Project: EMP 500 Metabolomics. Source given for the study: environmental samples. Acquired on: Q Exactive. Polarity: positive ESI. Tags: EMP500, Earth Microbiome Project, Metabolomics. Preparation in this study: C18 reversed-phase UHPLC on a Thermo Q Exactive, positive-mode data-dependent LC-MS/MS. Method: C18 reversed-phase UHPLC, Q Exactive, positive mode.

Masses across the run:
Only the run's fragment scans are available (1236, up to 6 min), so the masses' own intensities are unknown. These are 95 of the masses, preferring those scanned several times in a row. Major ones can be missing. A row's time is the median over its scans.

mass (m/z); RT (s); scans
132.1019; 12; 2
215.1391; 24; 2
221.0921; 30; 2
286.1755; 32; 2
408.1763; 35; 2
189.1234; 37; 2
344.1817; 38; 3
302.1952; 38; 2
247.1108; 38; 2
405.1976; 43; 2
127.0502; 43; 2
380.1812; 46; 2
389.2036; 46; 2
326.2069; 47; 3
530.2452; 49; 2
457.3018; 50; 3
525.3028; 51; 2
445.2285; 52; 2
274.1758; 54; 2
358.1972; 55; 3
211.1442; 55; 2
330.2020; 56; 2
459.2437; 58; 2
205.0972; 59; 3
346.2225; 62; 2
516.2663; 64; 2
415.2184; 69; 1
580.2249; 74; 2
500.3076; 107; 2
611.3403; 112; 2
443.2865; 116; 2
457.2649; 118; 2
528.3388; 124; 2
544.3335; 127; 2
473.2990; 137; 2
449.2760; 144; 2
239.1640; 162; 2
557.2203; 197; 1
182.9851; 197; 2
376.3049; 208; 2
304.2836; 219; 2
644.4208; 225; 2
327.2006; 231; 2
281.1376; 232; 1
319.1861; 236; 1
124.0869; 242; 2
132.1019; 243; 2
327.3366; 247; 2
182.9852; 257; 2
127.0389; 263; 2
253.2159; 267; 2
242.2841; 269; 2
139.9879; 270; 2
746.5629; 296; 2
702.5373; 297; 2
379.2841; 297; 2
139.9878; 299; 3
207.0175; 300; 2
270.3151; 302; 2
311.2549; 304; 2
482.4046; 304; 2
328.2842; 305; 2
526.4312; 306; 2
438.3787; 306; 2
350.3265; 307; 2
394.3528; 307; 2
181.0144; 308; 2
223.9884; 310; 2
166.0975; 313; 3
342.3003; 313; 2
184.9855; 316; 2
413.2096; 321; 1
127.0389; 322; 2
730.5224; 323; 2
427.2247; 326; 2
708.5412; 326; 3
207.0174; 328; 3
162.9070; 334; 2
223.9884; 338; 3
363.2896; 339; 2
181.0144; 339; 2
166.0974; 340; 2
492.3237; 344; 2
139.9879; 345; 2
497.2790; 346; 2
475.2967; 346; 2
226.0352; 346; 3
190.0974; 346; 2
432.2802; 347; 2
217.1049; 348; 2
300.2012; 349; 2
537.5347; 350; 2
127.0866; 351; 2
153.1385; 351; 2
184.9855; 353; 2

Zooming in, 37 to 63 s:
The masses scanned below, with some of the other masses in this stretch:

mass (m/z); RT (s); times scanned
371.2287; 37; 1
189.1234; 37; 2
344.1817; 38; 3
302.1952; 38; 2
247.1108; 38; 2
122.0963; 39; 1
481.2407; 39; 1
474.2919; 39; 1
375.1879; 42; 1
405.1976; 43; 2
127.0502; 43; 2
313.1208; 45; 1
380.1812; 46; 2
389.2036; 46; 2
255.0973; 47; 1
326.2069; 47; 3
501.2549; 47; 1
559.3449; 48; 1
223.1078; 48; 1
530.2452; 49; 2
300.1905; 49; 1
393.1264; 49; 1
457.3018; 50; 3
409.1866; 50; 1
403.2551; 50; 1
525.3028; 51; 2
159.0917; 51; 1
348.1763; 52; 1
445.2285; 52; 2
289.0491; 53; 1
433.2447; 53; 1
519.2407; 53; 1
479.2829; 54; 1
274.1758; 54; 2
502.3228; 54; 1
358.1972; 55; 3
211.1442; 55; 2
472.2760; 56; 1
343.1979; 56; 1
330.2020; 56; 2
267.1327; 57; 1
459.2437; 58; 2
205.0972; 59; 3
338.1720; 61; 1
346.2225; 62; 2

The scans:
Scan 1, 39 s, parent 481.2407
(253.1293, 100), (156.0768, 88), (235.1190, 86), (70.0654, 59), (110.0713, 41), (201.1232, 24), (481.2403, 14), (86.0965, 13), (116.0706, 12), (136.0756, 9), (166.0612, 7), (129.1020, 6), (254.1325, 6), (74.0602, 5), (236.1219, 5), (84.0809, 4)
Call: Likely formula C21H32N6O7 ([M+H]+, ion C21H33N6O7+). Confidence 0.98. Likely class: Polypeptides.
Peak formulas, by exact mass: 70.0654 C4H8N+ | 74.0602 C3H8NO+ | 84.0809 C5H10N+ | 86.0965 C5H12N+ | 110.0713 C5H8N3+ | 116.0706 C5H10NO2+ | 129.1020 C6H13N2O+ | 136.0756 C8H10NO+ | 156.0768 C6H10N3O2+ | 166.0612 C7H8N3O2+ | 201.1232 C9H17N2O3+ | 481.2403 C21H33N6O7+ precursor

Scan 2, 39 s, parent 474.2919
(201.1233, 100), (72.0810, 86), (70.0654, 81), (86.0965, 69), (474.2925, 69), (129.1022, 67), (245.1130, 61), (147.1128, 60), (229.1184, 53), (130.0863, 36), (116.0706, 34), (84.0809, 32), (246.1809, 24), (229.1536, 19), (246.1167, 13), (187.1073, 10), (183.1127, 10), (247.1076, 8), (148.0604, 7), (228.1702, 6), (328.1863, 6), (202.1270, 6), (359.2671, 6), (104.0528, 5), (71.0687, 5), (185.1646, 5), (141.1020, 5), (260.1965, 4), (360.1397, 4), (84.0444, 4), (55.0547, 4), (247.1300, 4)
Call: Likely formula C21H39N5O7 ([M+H]+, ion C21H40N5O7+). Confidence 0.95. Likely class: Polypeptides.
Peak formulas, by exact mass: 55.0547 C4H7+ | 70.0654 C4H8N+ | 72.0810 C4H10N+ | 84.0444 C4H6NO+ | 84.0809 C5H10N+ | 86.0965 C5H12N+ | 116.0706 C5H10NO2+ | 129.1022 C6H13N2O+ | 130.0863 C6H12NO2+ | 141.1020 C7H13N2O+ | 147.1128 C6H15N2O2+ | 148.0604 C5H10NO4+ | 183.1127 C9H15N2O2+ | 185.1646 C10H21N2O+ | 187.1073 C8H15N2O3+ | 201.1233 C9H17N2O3+ | 228.1702 C11H22N3O2+ | 229.1184 C10H17N2O4+ | 245.1130 C10H17N2O5+ | 246.1809 C11H24N3O3+ | 247.1076 C13H15N2O3+ | 247.1300 C10H19N2O5+ | 260.1965 C12H26N3O3+ | 328.1863 C15H26N3O5+ | 474.2925 C21H40N5O7+ precursor

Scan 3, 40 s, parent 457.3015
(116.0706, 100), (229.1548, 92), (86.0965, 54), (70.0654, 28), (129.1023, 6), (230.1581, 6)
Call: Composition C22H41N4O6+; not identified further. Confidence 0.99. Likely class: Carboxylic acids and derivatives.
Peak formulas, by exact mass: 70.0654 C4H8N+ | 86.0965 C5H12N+ | 116.0706 C5H10NO2+ | 129.1023 C6H13N2O+ | 229.1548 C11H21N2O3+

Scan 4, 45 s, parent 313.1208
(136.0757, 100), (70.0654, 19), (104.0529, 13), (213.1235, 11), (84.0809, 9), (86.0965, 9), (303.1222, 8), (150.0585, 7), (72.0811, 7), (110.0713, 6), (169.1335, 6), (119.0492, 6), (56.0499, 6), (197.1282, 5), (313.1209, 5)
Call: Likely formula C14H20N2O4S ([M+H]+, ion C14H21N2O4S+). Confidence 0.87. Likely class: Carboxylic acids and derivatives.
Peak formulas, by exact mass: 56.0499 C3H6N+ | 70.0654 C4H8N+ | 72.0811 C4H10N+ | 84.0809 C5H10N+ | 86.0965 C5H12N+ | 104.0529 C4H10NS+ | 119.0492 C8H7O+ | 136.0757 C8H10NO+ | 150.0585 C5H12NO2S+ | 169.1335 C9H17N2O+ | 197.1282 C10H17N2O2+ | 213.1235 C10H17N2O3+ | 313.1209 C14H21N2O4S+ precursor
Structure candidates for C14H20N2O4S [M+H]+, most likely first: Methionyl-tyrosine, CSCCC(N)C(=O)NC(Cc1ccc(O)cc1)C(=O)O 49% | Tyr-Met, CSCCC(NC(=O)C(N)Cc1ccc(O)cc1)C(=O)O 4% | not listed 47%

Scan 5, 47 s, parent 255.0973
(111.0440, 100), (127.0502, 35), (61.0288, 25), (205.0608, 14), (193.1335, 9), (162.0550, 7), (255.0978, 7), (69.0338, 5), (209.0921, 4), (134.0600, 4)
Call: Composition C11H15N2O5+; not identified further. Confidence 1.00.
Peak formulas, by exact mass: 61.0288 C2H5O2+ | 69.0338 C4H5O+ | 111.0440 C6H7O2+ | 127.0502 C5H7N2O2+ | 134.0600 C8H8NO+ | 162.0550 C9H8NO2+ | 205.0608 C10H9N2O3+ | 209.0921 C10H13N2O3+ | 255.0978 C11H15N2O5+ precursor

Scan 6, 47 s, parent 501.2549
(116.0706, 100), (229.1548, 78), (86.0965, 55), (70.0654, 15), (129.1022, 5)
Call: Small ions: 116.0706 C5H10NO2+, 86.0965 C5H12N+, 70.0654 C4H8N+. Commonly read as 86.0965 (leucine or isoleucine immonium), though other structures fit. Ranked ion formulas (unconfirmed): C22H37N4O9+, score 0.23. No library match.

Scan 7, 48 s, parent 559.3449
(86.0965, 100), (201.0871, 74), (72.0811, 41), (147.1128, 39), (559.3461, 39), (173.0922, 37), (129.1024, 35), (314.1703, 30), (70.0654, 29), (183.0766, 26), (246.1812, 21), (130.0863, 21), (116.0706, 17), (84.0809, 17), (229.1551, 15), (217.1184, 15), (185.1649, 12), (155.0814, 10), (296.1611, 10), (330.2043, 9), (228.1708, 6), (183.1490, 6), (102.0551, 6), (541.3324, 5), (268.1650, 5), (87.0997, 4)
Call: Likely formula C25H46N6O8 ([M+H]+, ion C25H47N6O8+). Confidence 0.96. Likely class: Carboxylic acids and derivatives.
Peak formulas, by exact mass: 70.0654 C4H8N+ | 72.0811 C4H10N+ | 84.0809 C5H10N+ | 86.0965 C5H12N+ | 102.0551 C4H8NO2+ | 116.0706 C5H10NO2+ | 129.1024 C6H13N2O+ | 130.0863 C6H12NO2+ | 147.1128 C6H15N2O2+ | 155.0814 C7H11N2O2+ | 173.0922 C7H13N2O3+ | 183.0766 C8H11N2O3+ | 183.1490 C10H19N2O+ | 185.1649 C10H21N2O+ | 201.0871 C8H13N2O4+ | 217.1184 C9H17N2O4+ | 228.1708 C11H22N3O2+ | 229.1551 C11H21N2O3+ | 246.1812 C11H24N3O3+ | 268.1650 C13H22N3O3+ | 296.1611 C14H22N3O4+ | 314.1703 C14H24N3O5+ | 541.3324 C25H45N6O7+ | 559.3461 C25H47N6O8+ precursor
Structure candidates for C25H46N6O8 [M+H]+, most likely first: CC(C)CC(NC(=O)C(CCC(=O)O)NC(=O)C(C)N)C(=O)NC(C(=O)NC(CCCCN)C(=O)O)C(C)C (in silico) 14% | not listed 86%

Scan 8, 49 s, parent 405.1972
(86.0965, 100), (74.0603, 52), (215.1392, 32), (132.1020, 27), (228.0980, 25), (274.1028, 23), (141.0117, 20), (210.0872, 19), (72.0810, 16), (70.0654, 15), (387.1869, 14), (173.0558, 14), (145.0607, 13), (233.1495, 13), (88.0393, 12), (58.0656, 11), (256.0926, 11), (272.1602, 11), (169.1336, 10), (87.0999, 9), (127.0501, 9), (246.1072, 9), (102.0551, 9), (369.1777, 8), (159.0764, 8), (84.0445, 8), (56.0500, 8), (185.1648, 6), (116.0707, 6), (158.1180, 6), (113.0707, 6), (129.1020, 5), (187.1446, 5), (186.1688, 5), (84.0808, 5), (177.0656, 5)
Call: Likely formula C16H28N4O8 ([M+H]+, ion C16H29N4O8+). Confidence 1.00. Likely class: Polypeptides.
Peak formulas, by exact mass: 56.0500 C3H6N+ | 58.0656 C3H8N+ | 70.0654 C4H8N+ | 72.0810 C4H10N+ | 74.0603 C3H8NO+ | 84.0445 C4H6NO+ | 84.0808 C5H10N+ | 86.0965 C5H12N+ | 88.0393 C3H6NO2+ | 102.0551 C4H8NO2+ | 113.0707 C5H9N2O+ | 116.0707 C5H10NO2+ | 127.0501 C5H7N2O2+ | 129.1020 C6H13N2O+ | 132.1020 C6H14NO2+ | 145.0607 C5H9N2O3+ | 158.1180 C8H16NO2+ | 159.0764 C6H11N2O3+ | 169.1336 C9H17N2O+ | 173.0558 C6H9N2O4+ | 177.0656 C9H9N2O2+ | 185.1648 C10H21N2O+ | 187.1446 C9H19N2O2+ | 210.0872 C9H12N3O3+ | 215.1392 C10H19N2O3+ | 228.0980 C9H14N3O4+ | 233.1495 C10H21N2O4+ | 256.0926 C10H14N3O5+ | 272.1602 C12H22N3O4+ | 274.1028 C10H16N3O6+ | 369.1777 C16H25N4O6+ | 387.1869 C16H27N4O7+

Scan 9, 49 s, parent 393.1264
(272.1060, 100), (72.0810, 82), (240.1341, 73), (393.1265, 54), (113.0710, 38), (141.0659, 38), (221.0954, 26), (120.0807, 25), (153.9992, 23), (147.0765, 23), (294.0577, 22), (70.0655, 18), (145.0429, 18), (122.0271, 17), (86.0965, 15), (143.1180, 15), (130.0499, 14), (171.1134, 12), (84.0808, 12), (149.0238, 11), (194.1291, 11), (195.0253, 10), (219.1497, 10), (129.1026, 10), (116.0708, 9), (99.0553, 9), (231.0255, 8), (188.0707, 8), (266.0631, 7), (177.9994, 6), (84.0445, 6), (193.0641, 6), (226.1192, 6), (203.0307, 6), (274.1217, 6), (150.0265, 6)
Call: Small ions: 147.0765 C5H11N2O3+, 143.1180 C7H15N2O+, 141.0659 C6H9N2O2+, 130.0499 C5H8NO3+, 129.1026 C6H13N2O+, 120.0807 C8H10N+, 116.0708 C5H10NO2+, 113.0710 C5H9N2O+, 99.0553 C4H7N2O+, 86.0965 C5H12N+, 84.0808 C5H10N+, 84.0445 C4H6NO+, 72.0810 C4H10N+, 70.0655 C4H8N+. Commonly read as 120.0807 (phenylalanine immonium), 86.0965 (leucine or isoleucine immonium), 70.0655 (proline immonium), though other structures fit. No formula scored well. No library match.

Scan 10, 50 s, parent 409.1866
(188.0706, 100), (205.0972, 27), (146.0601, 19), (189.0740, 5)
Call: Composition C22H25N4O4+; not identified further. Confidence 0.99. Likely class: Indoles and derivatives.
Peak formulas, by exact mass: 146.0601 C9H8NO+ | 188.0706 C11H10NO2+ | 205.0972 C11H13N2O2+

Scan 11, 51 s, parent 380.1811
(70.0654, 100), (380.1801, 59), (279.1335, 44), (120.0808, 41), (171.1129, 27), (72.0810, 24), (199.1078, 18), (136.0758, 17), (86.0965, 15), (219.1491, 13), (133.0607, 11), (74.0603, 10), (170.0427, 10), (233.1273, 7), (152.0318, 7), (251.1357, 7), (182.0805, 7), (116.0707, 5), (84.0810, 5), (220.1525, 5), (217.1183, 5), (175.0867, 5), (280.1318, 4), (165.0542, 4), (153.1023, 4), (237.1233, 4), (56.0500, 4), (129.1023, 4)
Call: Likely formula C18H25N3O6 ([M+H]+, ion C18H26N3O6+). Confidence 0.94.
Peak formulas, by exact mass: 56.0500 C3H6N+ | 70.0654 C4H8N+ | 72.0810 C4H10N+ | 74.0603 C3H8NO+ | 84.0810 C5H10N+ | 86.0965 C5H12N+ | 116.0707 C5H10NO2+ | 120.0808 C8H10N+ | 129.1023 C6H13N2O+ | 133.0607 C4H9N2O3+ | 136.0758 C8H10NO+ | 153.1023 C8H13N2O+ | 165.0542 C9H9O3+ | 171.1129 C8H15N2O2+ | 175.0867 C10H11N2O+ | 182.0805 C9H12NO3+ | 199.1078 C9H15N2O3+ | 217.1183 C9H17N2O4+ | 219.1491 C13H19N2O+ | 233.1273 C13H17N2O2+ | 237.1233 C12H17N2O3+ | 279.1335 C14H19N2O4+ | 380.1801 C18H26N3O6+ precursor
Structure candidates for C18H25N3O6 [M+H]+, most likely first: Thr-Pro-Tyr, CC(O)C(N)C(=O)N1CCCC1C(=O)NC(Cc1ccc(O)cc1)C(=O)O 53% | not listed 47%

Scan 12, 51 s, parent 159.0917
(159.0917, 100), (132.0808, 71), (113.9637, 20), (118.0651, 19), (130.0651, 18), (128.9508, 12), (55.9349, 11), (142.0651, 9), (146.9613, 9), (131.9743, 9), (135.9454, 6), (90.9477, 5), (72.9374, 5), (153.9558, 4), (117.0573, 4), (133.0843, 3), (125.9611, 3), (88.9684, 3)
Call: Composition C10H11N2+; not identified further. Confidence 0.96.
Peak formulas, by exact mass: 118.0651 C8H8N+ | 130.0651 C9H8N+ | 132.0808 C9H10N+ | 142.0651 C10H8N+ | 159.0917 C10H11N2+ precursor

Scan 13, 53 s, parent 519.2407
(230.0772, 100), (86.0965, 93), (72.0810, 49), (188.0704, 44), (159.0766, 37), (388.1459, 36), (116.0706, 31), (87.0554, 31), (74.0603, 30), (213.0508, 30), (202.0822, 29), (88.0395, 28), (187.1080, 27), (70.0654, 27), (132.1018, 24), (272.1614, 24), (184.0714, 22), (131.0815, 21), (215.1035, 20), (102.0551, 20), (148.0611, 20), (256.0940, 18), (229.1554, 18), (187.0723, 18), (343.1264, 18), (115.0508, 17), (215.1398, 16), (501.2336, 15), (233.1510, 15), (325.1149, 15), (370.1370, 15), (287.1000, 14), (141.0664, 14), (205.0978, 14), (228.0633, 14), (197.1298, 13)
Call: Likely formula C20H34N6O10 ([M+H]+, ion C20H35N6O10+). Confidence 0.95. Likely class: Polypeptides.
Peak formulas, by exact mass: 70.0654 C4H8N+ | 72.0810 C4H10N+ | 74.0603 C3H8NO+ | 86.0965 C5H12N+ | 87.0554 C3H7N2O+ | 88.0395 C3H6NO2+ | 102.0551 C4H8NO2+ | 115.0508 C4H7N2O2+ | 116.0706 C5H10NO2+ | 131.0815 C5H11N2O2+ | 132.1018 C6H14NO2+ | 141.0664 C6H9N2O2+ | 159.0766 C6H11N2O3+ | 184.0714 C7H10N3O3+ | 187.1080 C8H15N2O3+ | 188.0704 C11H10NO2+ | 202.0822 C7H12N3O4+ | 205.0978 C11H13N2O2+ | 213.0508 C8H9N2O5+ | 215.1398 C10H19N2O3+ | 229.1554 C11H21N2O3+ | 230.0772 C8H12N3O5+ | 233.1510 C11H17N6+ | 272.1614 C12H22N3O4+ | 325.1149 C13H17N4O6+ | 370.1370 C14H20N5O7+ | 388.1459 C14H22N5O8+

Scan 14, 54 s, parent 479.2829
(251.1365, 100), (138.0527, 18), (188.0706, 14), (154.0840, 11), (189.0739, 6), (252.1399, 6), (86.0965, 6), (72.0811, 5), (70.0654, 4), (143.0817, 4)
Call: Composition C22H40N4NaO6+; not identified further. Confidence 0.97. Likely class: Carboxylic acids and derivatives.
Peak formulas, by exact mass: 70.0654 C4H8N+ | 72.0811 C4H10N+ | 86.0965 C5H12N+ | 138.0527 C5H9NNaO2+ | 143.0817 C6H11N2O2+ | 154.0840 C6H13NNaO2+ | 188.0706 C11H10NO2+ | 251.1365 C11H20N2NaO3+

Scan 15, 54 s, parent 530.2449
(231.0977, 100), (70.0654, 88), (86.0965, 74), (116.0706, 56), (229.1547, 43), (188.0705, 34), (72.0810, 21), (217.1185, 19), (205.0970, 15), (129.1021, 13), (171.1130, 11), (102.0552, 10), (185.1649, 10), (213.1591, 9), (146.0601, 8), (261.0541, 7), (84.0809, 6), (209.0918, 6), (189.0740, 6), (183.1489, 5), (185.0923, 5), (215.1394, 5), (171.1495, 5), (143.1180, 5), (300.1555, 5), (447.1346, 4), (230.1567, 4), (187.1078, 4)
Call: Likely formula C22H35N5O10 ([M+H]+, ion C22H36N5O10+). Confidence 0.98.
Peak formulas, by exact mass: 70.0654 C4H8N+ | 72.0810 C4H10N+ | 84.0809 C5H10N+ | 86.0965 C5H12N+ | 102.0552 C4H8NO2+ | 116.0706 C5H10NO2+ | 129.1021 C6H13N2O+ | 143.1180 C7H15N2O+ | 146.0601 C9H8NO+ | 171.1130 C8H15N2O2+ | 171.1495 C9H19N2O+ | 183.1489 C10H19N2O+ | 185.0923 C8H13N2O3+ | 185.1649 C10H21N2O+ | 187.1078 C8H15N2O3+ | 188.0705 C11H10NO2+ | 205.0970 C11H13N2O2+ | 209.0918 C10H13N2O3+ | 213.1591 C11H21N2O2+ | 215.1394 C10H19N2O3+ | 217.1185 C9H17N2O4+ | 229.1547 C11H21N2O3+ | 231.0977 C9H15N2O5+ | 261.0541 C17H9O3+ | 300.1555 C13H22N3O5+

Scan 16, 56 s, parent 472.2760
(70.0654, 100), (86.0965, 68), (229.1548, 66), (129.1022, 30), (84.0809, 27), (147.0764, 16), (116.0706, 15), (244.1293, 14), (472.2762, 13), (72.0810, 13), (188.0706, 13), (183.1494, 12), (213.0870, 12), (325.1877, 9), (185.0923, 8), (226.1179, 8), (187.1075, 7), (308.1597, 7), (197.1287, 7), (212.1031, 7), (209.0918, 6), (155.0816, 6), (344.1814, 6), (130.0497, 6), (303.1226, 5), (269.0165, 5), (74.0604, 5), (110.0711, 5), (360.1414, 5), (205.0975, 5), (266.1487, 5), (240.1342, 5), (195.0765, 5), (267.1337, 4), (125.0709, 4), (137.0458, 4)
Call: Likely formula C21H37N5O7 ([M+H]+, ion C21H38N5O7+). Confidence 0.92.
Peak formulas, by exact mass: 70.0654 C4H8N+ | 72.0810 C4H10N+ | 74.0604 C3H8NO+ | 84.0809 C5H10N+ | 86.0965 C5H12N+ | 110.0711 C5H8N3+ | 116.0706 C5H10NO2+ | 125.0709 C6H9N2O+ | 129.1022 C6H13N2O+ | 130.0497 C5H8NO3+ | 137.0458 C5H5N4O+ | 147.0764 C5H11N2O3+ | 155.0816 C7H11N2O2+ | 183.1494 C10H19N2O+ | 185.0923 C8H13N2O3+ | 187.1075 C8H15N2O3+ | 188.0706 C11H10NO2+ | 195.0765 C9H11N2O3+ | 197.1287 C10H17N2O2+ | 205.0975 C11H13N2O2+ | 209.0918 C10H13N2O3+ | 212.1031 C9H14N3O3+ | 213.0870 C9H13N2O4+ | 226.1179 C10H16N3O3+ | 229.1548 C11H21N2O3+ | 240.1342 C11H18N3O3+ | 244.1293 C10H18N3O4+ | 266.1487 C13H20N3O3+ | 267.1337 C13H19N2O4+ | 308.1597 C15H22N3O4+ | 325.1877 C15H25N4O4+ | 344.1814 C15H26N3O6+ | 472.2762 C21H38N5O7+ precursor

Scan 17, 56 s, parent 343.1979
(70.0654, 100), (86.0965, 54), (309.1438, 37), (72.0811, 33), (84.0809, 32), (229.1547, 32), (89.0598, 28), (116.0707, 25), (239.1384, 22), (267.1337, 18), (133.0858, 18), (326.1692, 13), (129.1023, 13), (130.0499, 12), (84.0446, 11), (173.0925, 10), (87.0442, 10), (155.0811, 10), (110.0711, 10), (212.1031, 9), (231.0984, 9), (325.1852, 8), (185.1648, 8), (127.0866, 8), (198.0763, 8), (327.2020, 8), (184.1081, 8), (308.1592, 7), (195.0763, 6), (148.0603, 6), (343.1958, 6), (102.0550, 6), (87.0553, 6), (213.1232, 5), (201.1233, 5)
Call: Likely formula C15H26N4O5 ([M+H]+, ion C15H27N4O5+). Confidence 0.91.
Peak formulas, by exact mass: 70.0654 C4H8N+ | 72.0811 C4H10N+ | 84.0446 C4H6NO+ | 84.0809 C5H10N+ | 86.0965 C5H12N+ | 87.0442 C4H7O2+ | 87.0553 C3H7N2O+ | 89.0598 C4H9O2+ | 102.0550 C4H8NO2+ | 110.0711 C5H8N3+ | 116.0707 C5H10NO2+ | 127.0866 C6H11N2O+ | 129.1023 C6H13N2O+ | 130.0499 C5H8NO3+ | 133.0858 C6H13O3+ | 148.0603 C5H10NO4+ | 155.0811 C7H11N2O2+ | 173.0925 C7H13N2O3+ | 184.1081 C8H14N3O2+ | 185.1648 C10H21N2O+ | 195.0763 C9H11N2O3+ | 198.0763 C9H12NO4+ | 201.1233 C9H17N2O3+ | 212.1031 C9H14N3O3+ | 213.1232 C10H17N2O3+ | 229.1547 C11H21N2O3+ | 231.0984 C9H15N2O5+ | 239.1384 C12H19N2O3+ | 267.1337 C13H19N2O4+ | 308.1592 C15H22N3O4+ | 343.1958 C15H27N4O5+ precursor

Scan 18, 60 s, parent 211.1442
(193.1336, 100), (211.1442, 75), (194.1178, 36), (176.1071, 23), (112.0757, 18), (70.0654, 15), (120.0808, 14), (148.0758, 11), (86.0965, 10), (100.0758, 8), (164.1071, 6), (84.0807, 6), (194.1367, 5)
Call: Composition C11H19N2O2+; not identified further. Confidence 1.00.
Peak formulas, by exact mass: 70.0654 C4H8N+ | 84.0807 C5H10N+ | 86.0965 C5H12N+ | 100.0758 C5H10NO+ | 112.0757 C6H10NO+ | 120.0808 C8H10N+ | 148.0758 C9H10NO+ | 164.1071 C10H14NO+ | 176.1071 C11H14NO+ | 193.1336 C11H17N2O+ | 194.1178 C11H16NO2+ | 211.1442 C11H19N2O2+ precursor

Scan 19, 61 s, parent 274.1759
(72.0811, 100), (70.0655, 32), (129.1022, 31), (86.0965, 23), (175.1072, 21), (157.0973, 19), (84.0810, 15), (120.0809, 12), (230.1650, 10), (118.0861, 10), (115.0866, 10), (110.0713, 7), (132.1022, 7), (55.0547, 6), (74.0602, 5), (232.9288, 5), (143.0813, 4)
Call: Likely formula C12H23N3O4 ([M+H]+, ion C12H24N3O4+). Confidence 0.98.
Peak formulas, by exact mass: 55.0547 C4H7+ | 70.0655 C4H8N+ | 72.0811 C4H10N+ | 74.0602 C3H8NO+ | 84.0810 C5H10N+ | 86.0965 C5H12N+ | 110.0713 C5H8N3+ | 115.0866 C5H11N2O+ | 118.0861 C5H12NO2+ | 120.0809 C8H10N+ | 129.1022 C6H13N2O+ | 132.1022 C6H14NO2+ | 143.0813 C6H11N2O2+ | 157.0973 C7H13N2O2+ | 175.1072 C7H15N2O3+
Structure candidates for C12H23N3O4 [M+H]+, most likely first: Val-Gly-Val, CC(C)C(N)C(=O)NCC(=O)NC(C(=O)O)C(C)C 39% | Gly-Val-Val, CC(C)C(NC(=O)C(NC(=O)CN)C(C)C)C(=O)O 4% | not listed 57%

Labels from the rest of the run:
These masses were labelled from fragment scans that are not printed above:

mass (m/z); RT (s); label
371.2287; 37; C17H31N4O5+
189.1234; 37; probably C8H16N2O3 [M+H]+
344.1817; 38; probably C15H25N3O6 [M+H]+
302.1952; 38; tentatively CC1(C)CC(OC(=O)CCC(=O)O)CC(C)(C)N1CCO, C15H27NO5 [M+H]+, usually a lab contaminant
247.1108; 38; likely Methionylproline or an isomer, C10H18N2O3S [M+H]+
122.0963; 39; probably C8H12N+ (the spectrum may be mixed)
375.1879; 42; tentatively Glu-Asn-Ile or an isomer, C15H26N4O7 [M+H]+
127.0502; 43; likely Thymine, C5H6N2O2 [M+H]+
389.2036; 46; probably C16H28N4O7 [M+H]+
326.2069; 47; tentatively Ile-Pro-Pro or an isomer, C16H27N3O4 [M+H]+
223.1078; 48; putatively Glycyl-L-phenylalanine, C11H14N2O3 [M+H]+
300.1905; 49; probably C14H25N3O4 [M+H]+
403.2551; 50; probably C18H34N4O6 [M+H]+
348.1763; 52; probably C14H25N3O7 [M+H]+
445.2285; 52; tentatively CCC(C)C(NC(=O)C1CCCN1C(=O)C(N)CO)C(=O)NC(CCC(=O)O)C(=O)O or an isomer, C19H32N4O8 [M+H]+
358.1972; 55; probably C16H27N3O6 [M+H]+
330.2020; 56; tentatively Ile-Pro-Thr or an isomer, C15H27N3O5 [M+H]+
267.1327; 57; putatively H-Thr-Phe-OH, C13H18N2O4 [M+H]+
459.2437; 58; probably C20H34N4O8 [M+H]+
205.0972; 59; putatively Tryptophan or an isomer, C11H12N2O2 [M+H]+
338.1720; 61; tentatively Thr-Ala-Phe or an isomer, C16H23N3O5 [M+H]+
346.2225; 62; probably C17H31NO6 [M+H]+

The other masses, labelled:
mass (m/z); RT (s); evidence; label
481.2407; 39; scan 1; probably C21H32N6O7 [M+H]+
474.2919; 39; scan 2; probably C21H39N5O7 [M+H]+
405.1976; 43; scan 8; probably C16H28N4O8 [M+H]+
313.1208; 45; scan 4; probably C14H20N2O4S [M+H]+
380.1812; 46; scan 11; probably C18H25N3O6 [M+H]+
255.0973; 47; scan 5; C11H15N2O5+
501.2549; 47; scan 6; not assigned
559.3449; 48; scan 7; probably C25H46N6O8 [M+H]+
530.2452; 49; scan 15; probably C22H35N5O10 [M+H]+
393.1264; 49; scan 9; not assigned
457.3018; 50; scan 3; C22H41N4O6+
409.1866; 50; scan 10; C22H25N4O4+
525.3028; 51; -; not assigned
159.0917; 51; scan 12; C10H11N2+
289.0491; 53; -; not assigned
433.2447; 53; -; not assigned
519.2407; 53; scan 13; probably C20H34N6O10 [M+H]+
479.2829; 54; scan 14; C22H40N4NaO6+
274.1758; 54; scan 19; probably C12H23N3O4 [M+H]+
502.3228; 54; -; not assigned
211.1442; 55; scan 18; C11H19N2O2+
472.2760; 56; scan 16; probably C21H37N5O7 [M+H]+
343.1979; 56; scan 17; probably C15H26N4O5 [M+H]+